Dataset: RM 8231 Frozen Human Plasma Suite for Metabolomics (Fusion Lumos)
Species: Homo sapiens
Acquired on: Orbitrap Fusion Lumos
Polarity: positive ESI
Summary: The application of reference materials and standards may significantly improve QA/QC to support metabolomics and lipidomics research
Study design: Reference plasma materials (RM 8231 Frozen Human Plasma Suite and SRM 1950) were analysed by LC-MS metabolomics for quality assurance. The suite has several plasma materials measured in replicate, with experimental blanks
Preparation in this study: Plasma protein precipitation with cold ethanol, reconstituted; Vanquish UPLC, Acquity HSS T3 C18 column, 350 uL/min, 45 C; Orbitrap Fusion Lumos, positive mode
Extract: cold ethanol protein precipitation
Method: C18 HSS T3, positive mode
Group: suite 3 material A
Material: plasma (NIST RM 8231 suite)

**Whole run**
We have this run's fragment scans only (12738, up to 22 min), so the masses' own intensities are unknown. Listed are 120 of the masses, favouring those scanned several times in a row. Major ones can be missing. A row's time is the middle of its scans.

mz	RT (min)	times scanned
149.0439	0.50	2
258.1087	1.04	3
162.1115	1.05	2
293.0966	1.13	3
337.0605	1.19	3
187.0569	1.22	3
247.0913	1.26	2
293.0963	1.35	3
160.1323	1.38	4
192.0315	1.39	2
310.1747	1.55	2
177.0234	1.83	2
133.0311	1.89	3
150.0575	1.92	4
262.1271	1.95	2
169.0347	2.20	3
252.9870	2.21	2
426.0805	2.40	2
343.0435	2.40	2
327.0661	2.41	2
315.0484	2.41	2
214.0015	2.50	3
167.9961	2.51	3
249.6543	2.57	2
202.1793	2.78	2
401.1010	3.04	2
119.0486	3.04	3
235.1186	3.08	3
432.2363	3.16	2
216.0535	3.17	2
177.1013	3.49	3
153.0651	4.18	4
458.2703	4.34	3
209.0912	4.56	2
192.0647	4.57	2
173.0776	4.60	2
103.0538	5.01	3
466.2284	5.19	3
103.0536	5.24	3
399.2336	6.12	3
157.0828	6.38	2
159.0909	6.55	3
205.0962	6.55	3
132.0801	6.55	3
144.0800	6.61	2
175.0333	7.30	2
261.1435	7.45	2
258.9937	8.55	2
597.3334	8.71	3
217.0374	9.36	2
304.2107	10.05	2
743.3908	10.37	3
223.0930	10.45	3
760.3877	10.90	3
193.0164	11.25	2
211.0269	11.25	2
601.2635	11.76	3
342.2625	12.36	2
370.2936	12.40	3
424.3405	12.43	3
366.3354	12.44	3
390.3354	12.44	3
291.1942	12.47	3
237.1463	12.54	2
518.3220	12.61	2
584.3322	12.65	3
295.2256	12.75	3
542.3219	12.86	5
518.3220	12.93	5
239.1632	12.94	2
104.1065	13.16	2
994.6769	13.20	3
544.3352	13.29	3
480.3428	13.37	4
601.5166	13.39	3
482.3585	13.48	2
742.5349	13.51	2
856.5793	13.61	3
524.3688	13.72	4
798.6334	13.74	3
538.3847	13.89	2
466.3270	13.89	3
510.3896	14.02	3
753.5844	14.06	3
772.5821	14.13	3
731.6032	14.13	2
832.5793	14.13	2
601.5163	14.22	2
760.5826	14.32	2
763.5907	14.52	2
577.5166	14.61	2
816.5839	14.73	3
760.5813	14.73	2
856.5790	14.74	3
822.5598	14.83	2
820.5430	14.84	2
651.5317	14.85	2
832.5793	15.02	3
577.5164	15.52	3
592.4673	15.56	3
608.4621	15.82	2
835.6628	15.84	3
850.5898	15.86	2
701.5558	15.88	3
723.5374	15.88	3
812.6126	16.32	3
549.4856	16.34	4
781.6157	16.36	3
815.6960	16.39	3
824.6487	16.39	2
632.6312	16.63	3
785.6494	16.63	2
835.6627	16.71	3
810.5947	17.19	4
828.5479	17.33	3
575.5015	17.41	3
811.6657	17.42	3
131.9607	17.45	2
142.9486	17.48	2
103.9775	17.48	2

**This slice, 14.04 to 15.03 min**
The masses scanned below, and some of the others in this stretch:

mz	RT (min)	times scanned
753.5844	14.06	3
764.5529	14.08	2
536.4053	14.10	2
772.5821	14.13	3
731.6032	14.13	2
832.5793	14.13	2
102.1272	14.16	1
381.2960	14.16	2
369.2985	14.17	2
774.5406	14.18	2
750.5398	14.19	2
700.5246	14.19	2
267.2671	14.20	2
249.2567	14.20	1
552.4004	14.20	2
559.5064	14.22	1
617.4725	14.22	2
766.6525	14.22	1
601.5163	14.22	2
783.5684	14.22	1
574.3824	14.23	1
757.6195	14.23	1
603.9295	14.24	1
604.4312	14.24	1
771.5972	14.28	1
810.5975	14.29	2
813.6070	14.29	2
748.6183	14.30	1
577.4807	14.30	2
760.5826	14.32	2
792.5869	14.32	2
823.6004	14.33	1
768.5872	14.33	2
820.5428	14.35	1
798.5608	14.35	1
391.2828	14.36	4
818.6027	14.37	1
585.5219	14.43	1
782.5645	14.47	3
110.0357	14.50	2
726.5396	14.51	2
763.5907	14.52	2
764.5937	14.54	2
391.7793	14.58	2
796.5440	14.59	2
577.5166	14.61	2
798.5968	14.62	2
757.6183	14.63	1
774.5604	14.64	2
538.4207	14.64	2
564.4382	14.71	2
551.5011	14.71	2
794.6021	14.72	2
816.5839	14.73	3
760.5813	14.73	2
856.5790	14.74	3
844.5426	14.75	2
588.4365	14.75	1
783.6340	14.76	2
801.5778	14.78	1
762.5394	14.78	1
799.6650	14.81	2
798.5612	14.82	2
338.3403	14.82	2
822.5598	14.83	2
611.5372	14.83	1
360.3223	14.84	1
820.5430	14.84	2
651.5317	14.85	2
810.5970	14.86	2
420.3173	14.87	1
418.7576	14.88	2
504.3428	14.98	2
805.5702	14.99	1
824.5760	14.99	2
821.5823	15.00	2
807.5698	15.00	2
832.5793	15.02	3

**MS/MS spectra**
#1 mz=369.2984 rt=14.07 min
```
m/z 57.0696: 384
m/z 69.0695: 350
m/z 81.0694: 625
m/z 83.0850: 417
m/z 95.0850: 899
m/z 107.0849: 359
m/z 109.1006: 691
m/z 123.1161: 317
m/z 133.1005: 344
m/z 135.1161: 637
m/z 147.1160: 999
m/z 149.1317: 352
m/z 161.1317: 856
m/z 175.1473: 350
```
Ion formula C22H41O4+; adduct and structure open. Estimated probability 0.95.
Assigned peaks:
57.0696 = C4H9+
69.0695 = C5H9+
81.0694 = C6H9+
83.0850 = C6H11+
95.0850 = C7H11+
107.0849 = C8H11+
109.1006 = C8H13+
123.1161 = C9H15+
133.1005 = C10H13+
135.1161 = C10H15+
147.1160 = C11H15+
149.1317 = C11H17+
161.1317 = C12H17+
175.1473 = C13H19+

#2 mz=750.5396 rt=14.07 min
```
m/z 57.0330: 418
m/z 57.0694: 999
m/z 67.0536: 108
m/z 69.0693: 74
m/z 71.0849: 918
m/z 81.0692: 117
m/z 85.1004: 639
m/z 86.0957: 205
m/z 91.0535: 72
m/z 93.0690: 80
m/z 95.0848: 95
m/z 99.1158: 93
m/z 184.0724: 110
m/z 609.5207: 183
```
Ion formula C43H77NO7P+; adduct and structure open. Estimated probability 0.92. Likely class: Glycerophospholipids.
Assigned peaks:
57.0330 = C3H5O+
57.0694 = C4H9+
67.0536 = C5H7+
69.0693 = C5H9+
71.0849 = C5H11+
81.0692 = C6H9+
85.1004 = C6H13+
86.0957 = C5H12N+
91.0535 = C7H7+
93.0690 = C7H9+
95.0848 = C7H11+
99.1158 = C7H15+
184.0724 = C5H15NO4P+
609.5207 = C41H69O3+

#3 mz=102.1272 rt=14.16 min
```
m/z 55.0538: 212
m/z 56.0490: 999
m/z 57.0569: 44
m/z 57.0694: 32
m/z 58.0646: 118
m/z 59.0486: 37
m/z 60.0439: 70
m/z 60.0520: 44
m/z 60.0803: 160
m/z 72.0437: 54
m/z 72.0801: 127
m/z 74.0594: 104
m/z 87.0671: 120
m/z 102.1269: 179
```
Likely formula C6H15N ([M+H]+, ion C6H16N+).

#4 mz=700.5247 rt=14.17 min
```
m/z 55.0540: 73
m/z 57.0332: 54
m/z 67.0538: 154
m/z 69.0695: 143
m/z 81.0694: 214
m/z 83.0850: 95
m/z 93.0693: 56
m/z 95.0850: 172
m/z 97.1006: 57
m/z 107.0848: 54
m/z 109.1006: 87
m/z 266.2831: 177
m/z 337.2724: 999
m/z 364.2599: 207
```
Ion formula C39H75NO7P+; adduct and structure open. Estimated probability 1.00. Likely class: Glycerophospholipids.
Assigned peaks:
55.0540 = C4H7+
57.0332 = C3H5O+
67.0538 = C5H7+
69.0695 = C5H9+
81.0694 = C6H9+
83.0850 = C6H11+
93.0693 = C7H9+
95.0850 = C7H11+
97.1006 = C7H13+
107.0848 = C8H11+
109.1006 = C8H13+
266.2831 = C18H36N+
364.2599 = C25H34NO+

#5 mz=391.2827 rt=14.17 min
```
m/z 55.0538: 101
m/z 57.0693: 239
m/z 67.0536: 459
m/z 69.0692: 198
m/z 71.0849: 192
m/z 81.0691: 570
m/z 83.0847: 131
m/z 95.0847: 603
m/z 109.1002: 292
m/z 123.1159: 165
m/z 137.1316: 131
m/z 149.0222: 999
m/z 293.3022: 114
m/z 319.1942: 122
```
Ion formula C24H39O4+; adduct and structure open. Estimated probability 0.98.
Assigned peaks:
55.0538 = C4H7+
57.0693 = C4H9+
67.0536 = C5H7+
69.0692 = C5H9+
71.0849 = C5H11+
81.0691 = C6H9+
83.0847 = C6H11+
95.0847 = C7H11+
109.1002 = C8H13+
123.1159 = C9H15+
137.1316 = C10H17+
149.0222 = C8H5O3+

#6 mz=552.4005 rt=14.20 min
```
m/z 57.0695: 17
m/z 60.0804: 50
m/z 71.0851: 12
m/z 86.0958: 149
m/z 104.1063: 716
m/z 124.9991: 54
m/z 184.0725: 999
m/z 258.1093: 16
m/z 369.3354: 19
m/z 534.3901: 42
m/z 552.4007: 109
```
Lipid: LPC 20:0 (C28H58NO7P, [M+H]+).
Assigned peaks:
60.0804 = C3H10N+
86.0958 = C5H12N+
104.1063 = C5H14NO+
124.9991 = C2H6O4P+
184.0725 = C5H15NO4P+
552.4007 = precursor

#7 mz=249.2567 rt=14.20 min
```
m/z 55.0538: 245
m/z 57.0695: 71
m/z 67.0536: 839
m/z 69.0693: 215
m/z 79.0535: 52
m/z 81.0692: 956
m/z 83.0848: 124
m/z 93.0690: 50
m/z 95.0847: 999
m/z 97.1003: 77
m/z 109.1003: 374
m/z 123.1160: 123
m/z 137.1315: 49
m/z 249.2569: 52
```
Ion formula C18H33+; adduct and structure open. Estimated probability 1.00.
Assigned peaks:
55.0538 = C4H7+
57.0695 = C4H9+
67.0536 = C5H7+
69.0693 = C5H9+
79.0535 = C6H7+
81.0692 = C6H9+
83.0848 = C6H11+
93.0690 = C7H9+
95.0847 = C7H11+
97.1003 = C7H13+
109.1003 = C8H13+
123.1160 = C9H15+
137.1315 = C10H17+
249.2569 = precursor

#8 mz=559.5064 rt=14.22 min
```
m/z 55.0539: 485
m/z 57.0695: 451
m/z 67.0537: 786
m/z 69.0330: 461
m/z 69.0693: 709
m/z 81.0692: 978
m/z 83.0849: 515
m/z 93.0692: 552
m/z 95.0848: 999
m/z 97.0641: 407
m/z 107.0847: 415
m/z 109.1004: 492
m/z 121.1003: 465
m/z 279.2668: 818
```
Ion formula probably C37H67O3+. Estimated probability 0.54.
Assigned peaks:
55.0539 = C4H7+
57.0695 = C4H9+
67.0537 = C5H7+
69.0330 = C4H5O+
69.0693 = C5H9+
81.0692 = C6H9+
83.0849 = C6H11+
93.0692 = C7H9+
95.0848 = C7H11+
97.0641 = C6H9O+
107.0847 = C8H11+
109.1004 = C8H13+
121.1003 = C9H13+
279.2668 = C19H35O+

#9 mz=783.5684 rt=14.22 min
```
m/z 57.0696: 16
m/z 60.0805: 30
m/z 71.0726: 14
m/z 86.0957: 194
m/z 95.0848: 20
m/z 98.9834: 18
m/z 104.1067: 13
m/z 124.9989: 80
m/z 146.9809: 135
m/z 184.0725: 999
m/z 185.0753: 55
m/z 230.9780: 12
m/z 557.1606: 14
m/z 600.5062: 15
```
Ion formula probably C42H82NNaO8P+. The selected precursor is its M+1 isotope peak. Estimated probability 0.69.

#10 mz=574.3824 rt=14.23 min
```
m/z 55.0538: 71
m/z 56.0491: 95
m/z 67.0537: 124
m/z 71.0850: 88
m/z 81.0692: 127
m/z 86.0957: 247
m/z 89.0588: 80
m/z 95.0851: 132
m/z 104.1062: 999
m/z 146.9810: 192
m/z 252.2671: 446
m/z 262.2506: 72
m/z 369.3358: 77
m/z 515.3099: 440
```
Elutes with scan 6, and together they fit one molecule, C28H58NO7P, as [M+H]+ there and [M+Na]+ here. That would make the ion C28H58NNaO7P+.
Assigned peaks:
55.0538 = C4H7+
56.0491 = C3H6N+
67.0537 = C5H7+
71.0850 = C5H11+
81.0692 = C6H9+
86.0957 = C5H12N+
95.0851 = C7H11+
104.1062 = C5H14NO+
146.9810 = C2H5NaO4P+
252.2671 = C17H34N+
262.2506 = C18H32N+

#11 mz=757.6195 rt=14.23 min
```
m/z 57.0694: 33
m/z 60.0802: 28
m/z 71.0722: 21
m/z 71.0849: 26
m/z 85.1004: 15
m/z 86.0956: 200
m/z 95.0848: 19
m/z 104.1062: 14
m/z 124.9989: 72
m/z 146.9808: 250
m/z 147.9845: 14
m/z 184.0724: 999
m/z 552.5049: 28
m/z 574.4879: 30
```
Lipid SM 38:2;O2 (C43H85N2O6P, [M+H]+); chains and positions are not fixed. Estimated probability 0.95.
Assigned peaks:
86.0956 = C5H12N+
124.9989 = C2H6O4P+
184.0724 = C5H15NO4P+

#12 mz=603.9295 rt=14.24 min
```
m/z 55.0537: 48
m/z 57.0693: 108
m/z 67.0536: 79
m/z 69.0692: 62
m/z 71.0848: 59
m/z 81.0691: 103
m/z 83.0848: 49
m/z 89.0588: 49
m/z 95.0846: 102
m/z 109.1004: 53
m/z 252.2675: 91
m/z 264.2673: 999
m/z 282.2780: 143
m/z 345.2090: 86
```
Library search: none. No confident formula. Small ions: 109.1004 C8H13+, 95.0846 C7H11+, 81.0691 C6H9+, 71.0848 C5H11+, 69.0692 C5H9+, 67.0536 C5H7+, 57.0693 C4H9+.

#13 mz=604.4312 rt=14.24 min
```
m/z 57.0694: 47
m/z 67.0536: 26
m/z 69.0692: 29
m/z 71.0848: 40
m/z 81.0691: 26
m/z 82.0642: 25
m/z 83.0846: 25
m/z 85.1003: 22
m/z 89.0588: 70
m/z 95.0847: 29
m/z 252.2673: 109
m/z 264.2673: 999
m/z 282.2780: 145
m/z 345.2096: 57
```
Ion formula probably C32H63NO7P+. Another ion of the same compound would help confirm this. Estimated probability 0.80.
Assigned peaks:
57.0694 = C4H9+
71.0848 = C5H11+
252.2673 = C17H34N+
264.2673 = C18H34N+

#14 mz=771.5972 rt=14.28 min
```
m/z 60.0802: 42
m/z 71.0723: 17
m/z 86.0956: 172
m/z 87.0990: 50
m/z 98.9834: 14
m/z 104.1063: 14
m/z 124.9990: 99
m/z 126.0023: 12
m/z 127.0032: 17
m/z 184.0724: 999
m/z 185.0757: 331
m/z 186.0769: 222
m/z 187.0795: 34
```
Ion formula probably C43H84N2O7P+. Another ion of the same compound would help confirm this. Estimated probability 0.56.
Assigned peaks:
60.0802 = C3H10N+
86.0956 = C5H12N+
124.9990 = C2H6O4P+
184.0724 = C5H15NO4P+

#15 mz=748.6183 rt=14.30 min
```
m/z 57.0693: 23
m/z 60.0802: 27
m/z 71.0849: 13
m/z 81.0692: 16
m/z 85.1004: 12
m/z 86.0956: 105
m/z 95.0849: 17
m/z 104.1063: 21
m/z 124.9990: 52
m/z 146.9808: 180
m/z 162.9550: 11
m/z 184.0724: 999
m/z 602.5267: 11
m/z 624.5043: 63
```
Lipid PC O-34:0 (C42H86NO7P, [M+H]+); chains and positions are not fixed. Estimated probability 0.96.
Assigned peaks:
86.0956 = C5H12N+
124.9990 = C2H6O4P+
184.0724 = C5H15NO4P+

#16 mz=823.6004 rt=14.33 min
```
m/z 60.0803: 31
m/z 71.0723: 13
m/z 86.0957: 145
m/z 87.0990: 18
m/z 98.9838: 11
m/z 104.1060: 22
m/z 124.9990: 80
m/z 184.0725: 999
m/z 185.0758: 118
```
Ion formula probably C47H85NO8P+.

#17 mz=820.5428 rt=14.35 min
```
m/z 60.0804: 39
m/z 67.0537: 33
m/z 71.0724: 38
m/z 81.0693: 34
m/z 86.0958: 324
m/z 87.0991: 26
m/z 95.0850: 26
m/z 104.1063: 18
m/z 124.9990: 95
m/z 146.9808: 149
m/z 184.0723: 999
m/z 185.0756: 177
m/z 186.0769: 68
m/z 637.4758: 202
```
Ion formula C44H80NNaO9P+; adduct and structure open. Estimated probability 0.97. Likely class: Glycerophospholipids. Another ion of the same compound would help confirm this.
Assigned peaks:
86.0958 = C5H12N+
146.9808 = C2H5NaO4P+

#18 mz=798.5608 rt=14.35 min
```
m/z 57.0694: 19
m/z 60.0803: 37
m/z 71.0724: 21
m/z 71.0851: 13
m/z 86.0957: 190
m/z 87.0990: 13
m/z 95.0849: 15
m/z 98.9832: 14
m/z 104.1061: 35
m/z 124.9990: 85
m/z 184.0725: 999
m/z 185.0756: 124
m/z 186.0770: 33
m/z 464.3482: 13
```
Lipid PC 36:4;O (C44H80NO9P, [M+H]+); chains and positions are not fixed. Estimated probability 0.95.
Assigned peaks:
86.0957 = C5H12N+
124.9990 = C2H6O4P+
184.0725 = C5H15NO4P+

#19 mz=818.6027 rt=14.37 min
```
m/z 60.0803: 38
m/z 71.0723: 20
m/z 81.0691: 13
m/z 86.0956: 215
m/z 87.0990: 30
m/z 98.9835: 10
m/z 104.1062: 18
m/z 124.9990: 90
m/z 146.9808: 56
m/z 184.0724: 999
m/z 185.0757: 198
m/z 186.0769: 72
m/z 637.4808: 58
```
Likely formula C48H84NO7P ([M+H]+, ion C48H85NO7P+). Estimated probability 0.90. Likely class: Glycerophospholipids.
Assigned peaks:
86.0956 = C5H12N+
124.9990 = C2H6O4P+
184.0724 = C5H15NO4P+

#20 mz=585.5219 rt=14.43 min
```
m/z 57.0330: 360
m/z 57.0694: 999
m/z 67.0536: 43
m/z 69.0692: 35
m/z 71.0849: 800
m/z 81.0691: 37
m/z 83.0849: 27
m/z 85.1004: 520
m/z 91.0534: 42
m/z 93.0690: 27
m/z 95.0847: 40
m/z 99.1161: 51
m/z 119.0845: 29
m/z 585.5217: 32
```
Ion formula probably C39H69O3+. Another ion of the same compound would help confirm this. Estimated probability 0.64.
Assigned peaks:
57.0330 = C3H5O+
57.0694 = C4H9+
67.0536 = C5H7+
71.0849 = C5H11+
85.1004 = C6H13+
91.0534 = C7H7+
99.1161 = C7H15+
585.5217 = precursor

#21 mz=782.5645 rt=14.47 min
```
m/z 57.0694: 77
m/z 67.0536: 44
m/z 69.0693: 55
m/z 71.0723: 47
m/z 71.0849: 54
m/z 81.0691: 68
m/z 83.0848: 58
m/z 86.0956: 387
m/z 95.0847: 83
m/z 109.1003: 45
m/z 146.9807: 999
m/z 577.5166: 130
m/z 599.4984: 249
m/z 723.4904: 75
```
Lipid PC 34:1 (C42H82NO8P, [M+Na]+); chains and positions are not fixed. Estimated probability 0.93.
Assigned peaks:
57.0694 = C4H9+
67.0536 = C5H7+
69.0693 = C5H9+
71.0849 = C5H11+
81.0691 = C6H9+
83.0848 = C6H11+
86.0956 = C5H12N+
95.0847 = C7H11+
109.1003 = C8H13+
146.9807 = C2H5NaO4P+
723.4904 = C39H73NaO8P+ (C3H9N lost)

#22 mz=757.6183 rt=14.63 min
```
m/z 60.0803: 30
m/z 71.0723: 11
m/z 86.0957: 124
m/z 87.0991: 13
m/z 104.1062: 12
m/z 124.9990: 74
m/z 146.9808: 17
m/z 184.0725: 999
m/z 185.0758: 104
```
Level 3: SM 38:2;O2 | C43H85N2O6P | [M+H]+.
Assigned peaks:
86.0957 = C5H12N+
124.9990 = C2H6O4P+
184.0725 = C5H15NO4P+

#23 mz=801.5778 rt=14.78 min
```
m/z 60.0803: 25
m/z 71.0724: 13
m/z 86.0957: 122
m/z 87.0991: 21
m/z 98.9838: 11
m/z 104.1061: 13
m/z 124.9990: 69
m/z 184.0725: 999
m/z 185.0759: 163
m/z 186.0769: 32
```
Ion formula probably C44H83NO9P+. Estimated probability 0.86. Likely class: Glycerophospholipids. The selected precursor is its M+1 isotope peak.

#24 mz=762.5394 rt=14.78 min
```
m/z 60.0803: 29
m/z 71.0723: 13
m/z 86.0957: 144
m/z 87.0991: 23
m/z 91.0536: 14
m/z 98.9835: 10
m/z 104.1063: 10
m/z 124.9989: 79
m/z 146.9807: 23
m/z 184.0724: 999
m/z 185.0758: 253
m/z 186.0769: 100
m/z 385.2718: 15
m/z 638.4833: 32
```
Ion formula probably C44H77NO7P+. Estimated probability 0.64.
Assigned peaks:
86.0957 = C5H12N+
124.9989 = C2H6O4P+
184.0724 = C5H15NO4P+

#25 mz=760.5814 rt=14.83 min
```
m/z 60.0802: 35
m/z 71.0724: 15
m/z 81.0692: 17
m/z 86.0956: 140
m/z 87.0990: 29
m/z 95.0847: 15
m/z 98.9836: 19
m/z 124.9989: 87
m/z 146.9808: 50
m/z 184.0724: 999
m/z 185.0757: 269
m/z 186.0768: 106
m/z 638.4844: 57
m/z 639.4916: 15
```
[M+H]+ of C42H82NO8P; a weak lead is PE-NMe(20:1(11Z)/16:0), CCCCCCCCC=CCCCCCCCCCC(=O)OCC(COP(=O)(O)OCCNC)OC(=O)CCCCCCCCCCCCCCC or something close to it. Estimated probability 0.51. Likely class: Glycerophospholipids.
Assigned peaks:
86.0956 = C5H12N+
124.9989 = C2H6O4P+
184.0724 = C5H15NO4P+

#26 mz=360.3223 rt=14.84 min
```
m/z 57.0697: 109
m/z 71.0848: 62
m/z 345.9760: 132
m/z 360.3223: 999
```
Ion formula C22H43NNaO+; adduct and structure open. Another ion of the same compound would help confirm this. Estimated probability 0.97.
Assigned peaks:
57.0697 = C4H9+
71.0848 = C5H11+
360.3223 = precursor

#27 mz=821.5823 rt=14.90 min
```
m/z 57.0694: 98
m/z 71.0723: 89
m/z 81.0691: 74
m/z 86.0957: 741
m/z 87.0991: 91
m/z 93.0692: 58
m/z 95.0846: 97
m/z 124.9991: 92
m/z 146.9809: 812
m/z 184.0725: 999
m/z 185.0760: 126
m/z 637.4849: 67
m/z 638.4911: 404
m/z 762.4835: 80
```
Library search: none. No confident formula. Small ions: 95.0846 C7H11+, 93.0692 C7H9+, 86.0957 C5H12N+, 81.0691 C6H9+, 57.0694 C4H9+.

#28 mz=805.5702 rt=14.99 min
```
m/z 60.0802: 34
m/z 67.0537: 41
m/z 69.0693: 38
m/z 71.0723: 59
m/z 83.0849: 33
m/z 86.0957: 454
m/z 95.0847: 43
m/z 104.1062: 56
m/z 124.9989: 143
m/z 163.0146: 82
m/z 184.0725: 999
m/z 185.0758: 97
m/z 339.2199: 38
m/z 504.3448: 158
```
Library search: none. No confident formula. Small ions: 104.1062 C5H14NO+, 86.0957 C5H12N+.

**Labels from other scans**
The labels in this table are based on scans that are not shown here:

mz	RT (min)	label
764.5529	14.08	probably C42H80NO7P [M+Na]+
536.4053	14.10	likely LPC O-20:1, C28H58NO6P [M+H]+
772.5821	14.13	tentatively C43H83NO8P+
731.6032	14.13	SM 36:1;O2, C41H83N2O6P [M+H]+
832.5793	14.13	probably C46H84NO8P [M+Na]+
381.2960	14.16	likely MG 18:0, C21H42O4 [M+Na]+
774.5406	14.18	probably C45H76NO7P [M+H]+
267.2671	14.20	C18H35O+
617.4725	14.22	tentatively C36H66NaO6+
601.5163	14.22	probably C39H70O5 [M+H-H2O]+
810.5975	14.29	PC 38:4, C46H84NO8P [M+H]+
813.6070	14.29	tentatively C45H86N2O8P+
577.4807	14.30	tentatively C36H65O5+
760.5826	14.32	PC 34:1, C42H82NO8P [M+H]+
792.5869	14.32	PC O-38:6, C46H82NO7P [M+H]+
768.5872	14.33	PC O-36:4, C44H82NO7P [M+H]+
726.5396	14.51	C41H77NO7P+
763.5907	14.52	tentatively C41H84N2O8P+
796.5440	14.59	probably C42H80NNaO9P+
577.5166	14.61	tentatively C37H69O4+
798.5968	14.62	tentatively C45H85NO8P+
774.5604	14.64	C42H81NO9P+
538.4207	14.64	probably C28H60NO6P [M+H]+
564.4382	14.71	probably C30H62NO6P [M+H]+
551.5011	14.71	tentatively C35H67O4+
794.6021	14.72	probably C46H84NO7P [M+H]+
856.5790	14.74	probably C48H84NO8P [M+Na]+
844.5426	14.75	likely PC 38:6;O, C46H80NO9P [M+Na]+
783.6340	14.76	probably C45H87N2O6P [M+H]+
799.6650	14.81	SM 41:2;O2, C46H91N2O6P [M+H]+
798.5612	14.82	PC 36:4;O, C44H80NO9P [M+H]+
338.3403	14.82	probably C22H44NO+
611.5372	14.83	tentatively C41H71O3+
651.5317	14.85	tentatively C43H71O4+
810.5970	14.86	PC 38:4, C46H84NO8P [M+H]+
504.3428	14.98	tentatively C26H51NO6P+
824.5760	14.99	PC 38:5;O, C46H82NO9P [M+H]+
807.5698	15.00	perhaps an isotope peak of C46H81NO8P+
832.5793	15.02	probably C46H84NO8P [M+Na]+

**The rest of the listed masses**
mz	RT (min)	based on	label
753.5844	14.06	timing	probably [M+Na]+ of the molecule that gives 731.6032 (SM 36:1;O2)
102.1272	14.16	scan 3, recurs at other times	probably C6H15N [M+H]+ (perhaps background, or a peak's tail)
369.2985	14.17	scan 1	C22H41O4+
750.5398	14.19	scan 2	C43H77NO7P+
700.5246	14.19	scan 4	C39H75NO7P+
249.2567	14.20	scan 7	C18H33+
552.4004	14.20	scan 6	LPC 20:0, C28H58NO7P [M+H]+
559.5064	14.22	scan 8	tentatively C37H67O3+
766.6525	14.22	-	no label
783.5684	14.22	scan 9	perhaps an isotope peak of C42H82NNaO8P+
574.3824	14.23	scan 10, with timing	probably [M+Na]+ of the molecule that gives 552.4004 (LPC 20:0)
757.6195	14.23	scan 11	SM 38:2;O2, C43H85N2O6P [M+H]+
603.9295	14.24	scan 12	no label
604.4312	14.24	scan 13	tentatively C32H63NO7P+
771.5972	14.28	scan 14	tentatively C43H84N2O7P+
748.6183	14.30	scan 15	PC O-34:0, C42H86NO7P [M+H]+
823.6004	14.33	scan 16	perhaps an isotope peak of C47H85NO8P+
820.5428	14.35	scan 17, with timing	probably [M+Na]+ of the molecule that gives 798.5608 (PC 36:4;O)
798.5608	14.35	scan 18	PC 36:4;O, C44H80NO9P [M+H]+
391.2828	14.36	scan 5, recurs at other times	C24H39O4+ (perhaps background, or a peak's tail)
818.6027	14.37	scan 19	probably C48H84NO7P [M+H]+
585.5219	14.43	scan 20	tentatively C39H69O3+
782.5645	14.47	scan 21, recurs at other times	PC 34:1, C42H82NO8P [M+Na]+ (perhaps background, or a peak's tail)
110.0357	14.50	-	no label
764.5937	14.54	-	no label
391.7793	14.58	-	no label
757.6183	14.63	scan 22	SM 38:2;O2, C43H85N2O6P [M+H]+
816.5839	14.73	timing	probably [M+Na]+ of the molecule that gives 794.6021 (C46H84NO7P)
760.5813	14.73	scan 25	tentatively PE-NMe(20:1(11Z)/16:0) or an isomer, C42H82NO8P [M+H]+
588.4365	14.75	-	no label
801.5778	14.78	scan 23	perhaps an isotope peak of C44H83NO9P+
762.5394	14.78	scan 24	tentatively C44H77NO7P+
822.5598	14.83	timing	probably [M+H]+ of the molecule that gives 844.5426 (likely PC 38:6;O)
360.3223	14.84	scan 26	probably C22H43NNaO+
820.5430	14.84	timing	probably [M+Na]+ of the molecule that gives 798.5612 (PC 36:4;O)
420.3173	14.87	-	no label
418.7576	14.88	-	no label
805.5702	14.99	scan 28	no label
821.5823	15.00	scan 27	no label

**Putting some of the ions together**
- At 14.13 min, 2 masses probably come from one molecule, SM 36:1;O2 (C41H83N2O6P): 731.6032 [M+H]+ and 753.5844 [M+Na]+.
- At 14.20 min, 2 masses probably come from one molecule, LPC 20:0 (C28H58NO7P): 552.4004 [M+H]+ and 574.3824 [M+Na]+.
- At 14.35 min, 2 masses probably come from one molecule, PC 36:4;O (C44H80NO9P): 798.5608 [M+H]+ and 820.5428 [M+Na]+.
- At 14.72 min, 2 masses probably come from one molecule, C46H84NO7P: 794.6021 [M+H]+ and 816.5839 [M+Na]+.
- At 14.75 min, 2 masses probably come from one molecule, likely PC 38:6;O (C46H80NO9P): 844.5426 [M+Na]+ and 822.5598 [M+H]+.
- At 14.82 min, 2 masses probably come from one molecule, PC 36:4;O (C44H80NO9P): 798.5612 [M+H]+ and 820.5430 [M+Na]+.